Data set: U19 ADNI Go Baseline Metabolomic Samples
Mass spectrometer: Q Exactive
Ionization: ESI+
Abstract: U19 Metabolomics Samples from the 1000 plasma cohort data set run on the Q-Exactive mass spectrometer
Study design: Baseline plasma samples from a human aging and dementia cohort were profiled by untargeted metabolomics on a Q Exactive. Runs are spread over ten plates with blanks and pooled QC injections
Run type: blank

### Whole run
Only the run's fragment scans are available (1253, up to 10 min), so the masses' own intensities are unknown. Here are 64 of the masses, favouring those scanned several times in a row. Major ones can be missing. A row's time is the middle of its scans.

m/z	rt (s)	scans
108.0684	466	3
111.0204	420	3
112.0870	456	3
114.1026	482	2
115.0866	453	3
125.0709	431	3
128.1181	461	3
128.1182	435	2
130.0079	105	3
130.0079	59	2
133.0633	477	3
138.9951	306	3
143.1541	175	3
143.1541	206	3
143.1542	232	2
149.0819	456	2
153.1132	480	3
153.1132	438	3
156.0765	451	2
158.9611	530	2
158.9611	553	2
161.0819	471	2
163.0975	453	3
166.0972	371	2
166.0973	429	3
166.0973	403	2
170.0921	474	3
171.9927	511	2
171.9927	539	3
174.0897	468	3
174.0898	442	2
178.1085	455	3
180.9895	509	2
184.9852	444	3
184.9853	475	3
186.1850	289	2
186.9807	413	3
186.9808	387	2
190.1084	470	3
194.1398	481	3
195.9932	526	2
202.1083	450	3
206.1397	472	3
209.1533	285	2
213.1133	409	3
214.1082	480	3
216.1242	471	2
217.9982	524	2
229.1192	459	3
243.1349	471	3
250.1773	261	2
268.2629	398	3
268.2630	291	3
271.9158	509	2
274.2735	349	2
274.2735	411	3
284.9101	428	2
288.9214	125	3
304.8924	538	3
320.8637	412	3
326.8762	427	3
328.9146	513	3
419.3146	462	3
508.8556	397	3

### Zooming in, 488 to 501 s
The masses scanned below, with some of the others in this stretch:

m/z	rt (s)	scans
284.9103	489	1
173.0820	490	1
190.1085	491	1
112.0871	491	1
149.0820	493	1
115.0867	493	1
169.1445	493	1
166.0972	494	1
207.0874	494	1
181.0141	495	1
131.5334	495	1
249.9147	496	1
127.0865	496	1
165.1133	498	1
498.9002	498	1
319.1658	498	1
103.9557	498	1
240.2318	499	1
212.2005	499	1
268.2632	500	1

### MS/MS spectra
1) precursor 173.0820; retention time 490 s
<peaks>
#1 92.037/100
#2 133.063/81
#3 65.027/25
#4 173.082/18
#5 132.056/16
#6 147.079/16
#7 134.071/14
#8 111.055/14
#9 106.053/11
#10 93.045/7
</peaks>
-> Best ion formula, uncertain: C9H9N4+. May be an in-source fragment.
Peaks: m/z 65.027 C4H3N+•; m/z 92.037 C5H4N2+•; m/z 93.045 C5H5N2+ loss of C4H4N2; m/z 106.053 C6H6N2+•; m/z 132.056 C7H6N3+ loss of C2H3N; m/z 133.063 C7H7N3+•; m/z 134.071 C7H8N3+ loss of C2HN; m/z 147.079 C8H9N3+•; m/z 173.082 C9H9N4+ precursor

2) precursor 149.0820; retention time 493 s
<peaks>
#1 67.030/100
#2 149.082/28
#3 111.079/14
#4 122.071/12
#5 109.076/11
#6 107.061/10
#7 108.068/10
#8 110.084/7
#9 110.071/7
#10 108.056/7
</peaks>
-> Composition C7H9N4+; not identified further.
Peaks: m/z 67.030 C3H3N2+ loss of C4H6N2; m/z 107.061 C6H7N2+ loss of CH2N2; m/z 108.056 C5H6N3+ loss of C2H3N; m/z 109.076 C6H9N2+ loss of CN2; m/z 110.071 C5H8N3+ loss of C2HN; m/z 122.071 C6H8N3+ loss of HCN; m/z 149.082 C7H9N4+ precursor

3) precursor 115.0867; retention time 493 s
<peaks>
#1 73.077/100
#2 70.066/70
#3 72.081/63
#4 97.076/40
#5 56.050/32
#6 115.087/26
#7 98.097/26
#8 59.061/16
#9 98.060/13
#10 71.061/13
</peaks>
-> Ion C5H11N2O+, likely [M+H]+ of C5H10N2O; structure open.
Peaks: m/z 56.050 C3H6N+ loss of C2H5NO; m/z 59.061 C2H7N2+ loss of C3H4O; m/z 70.066 C4H8N+ loss of CH3NO; m/z 71.061 C3H7N2+ loss of C2H4O; m/z 72.081 C4H10N+ loss of HNCO; m/z 73.077 C3H9N2+ loss of C2H2O; m/z 97.076 C5H9N2+ loss of H2O; m/z 98.060 C5H8NO+ loss of NH3; m/z 115.087 C5H11N2O+ precursor

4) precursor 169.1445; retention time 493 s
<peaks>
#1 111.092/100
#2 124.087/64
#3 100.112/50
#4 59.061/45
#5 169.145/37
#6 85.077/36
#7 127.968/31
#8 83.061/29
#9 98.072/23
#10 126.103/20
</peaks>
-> Ion C8H17N4+, likely [M+H]+ of C8H16N4; structure open.
Peaks: m/z 59.061 C2H7N2+; m/z 83.061 C4H7N2+ loss of C4H10N2; m/z 85.077 C4H9N2+ loss of C4H8N2; m/z 98.072 C4H8N3+ loss of C4H9N; m/z 100.112 C6H14N+ loss of C2H3N3; m/z 111.092 C6H11N2+ loss of C2H6N2; m/z 124.087 C6H10N3+ loss of C2H7N; m/z 126.103 C6H12N3+ loss of C2H5N; m/z 169.145 C8H17N4+ precursor

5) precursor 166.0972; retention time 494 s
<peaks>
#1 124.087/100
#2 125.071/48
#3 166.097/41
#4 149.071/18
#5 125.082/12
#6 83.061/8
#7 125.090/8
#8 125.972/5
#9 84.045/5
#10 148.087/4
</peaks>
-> Composition C8H12N3O+; not identified further.
Peaks: m/z 83.061 C4H7N2+ loss of C4H5NO; m/z 84.045 C4H6NO+ loss of C4H6N2; m/z 124.087 C6H10N3+ loss of C2H2O; m/z 125.071 C6H9N2O+ loss of C2H3N; m/z 148.087 C8H10N3+ loss of H2O; m/z 149.071 C8H9N2O+ loss of NH3; m/z 166.097 C8H12N3O+ precursor

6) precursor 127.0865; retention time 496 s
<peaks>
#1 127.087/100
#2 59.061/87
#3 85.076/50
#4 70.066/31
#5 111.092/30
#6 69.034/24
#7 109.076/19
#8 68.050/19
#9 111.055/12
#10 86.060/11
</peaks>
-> Composition C6H11N2O+; not identified further.
Peaks: m/z 59.061 C2H7N2+ loss of C4H4O; m/z 68.050 C4H6N+ loss of C2H5NO; m/z 69.034 C4H5O+ loss of C2H6N2; m/z 70.066 C4H8N+ loss of C2H3NO; m/z 85.076 C4H9N2+ loss of C2H2O; m/z 86.060 C4H8NO+ loss of C2H3N; m/z 109.076 C6H9N2+ loss of H2O; m/z 111.055 C5H7N2O+ loss of CH4; m/z 127.087 C6H11N2O+ precursor

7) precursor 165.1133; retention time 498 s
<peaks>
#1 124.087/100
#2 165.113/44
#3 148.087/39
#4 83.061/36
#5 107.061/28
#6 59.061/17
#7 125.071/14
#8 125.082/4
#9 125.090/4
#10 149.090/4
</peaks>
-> Composition C8H13N4+; not identified further.
Peaks: m/z 59.061 C2H7N2+; m/z 83.061 C4H7N2+ loss of C4H6N2; m/z 107.061 C6H7N2+ loss of C2H6N2; m/z 124.087 C6H10N3+ loss of C2H3N; m/z 125.082 C5H9N4+ loss of C3H4; m/z 148.087 C8H10N3+ loss of NH3; m/z 165.113 C8H13N4+ precursor

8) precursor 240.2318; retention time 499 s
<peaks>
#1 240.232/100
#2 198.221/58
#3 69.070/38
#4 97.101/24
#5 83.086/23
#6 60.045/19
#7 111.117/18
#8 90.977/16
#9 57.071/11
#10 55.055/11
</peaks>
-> Composition C15H30NO+; not identified further.
Peaks: m/z 55.055 C4H7+; m/z 57.071 C4H9+; m/z 60.045 C2H6NO+; m/z 69.070 C5H9+; m/z 83.086 C6H11+; m/z 97.101 C7H13+; m/z 111.117 C8H15+; m/z 198.221 C13H28N+ loss of C2H2O; m/z 240.232 C15H30NO+ precursor

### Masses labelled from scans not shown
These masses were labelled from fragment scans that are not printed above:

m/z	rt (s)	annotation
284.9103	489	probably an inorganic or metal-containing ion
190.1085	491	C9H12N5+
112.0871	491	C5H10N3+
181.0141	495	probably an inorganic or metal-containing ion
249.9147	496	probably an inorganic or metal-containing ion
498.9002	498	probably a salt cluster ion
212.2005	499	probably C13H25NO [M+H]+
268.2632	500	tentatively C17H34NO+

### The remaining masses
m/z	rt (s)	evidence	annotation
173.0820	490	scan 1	tentatively C9H9N4+
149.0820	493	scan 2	C7H9N4+
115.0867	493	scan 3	probably C5H10N2O [M+H]+
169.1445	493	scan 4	probably C8H16N4 [M+H]+
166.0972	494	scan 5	C8H12N3O+
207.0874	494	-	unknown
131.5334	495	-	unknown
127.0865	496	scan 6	C6H11N2O+
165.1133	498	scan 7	C8H13N4+
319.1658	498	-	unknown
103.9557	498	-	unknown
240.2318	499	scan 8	C15H30NO+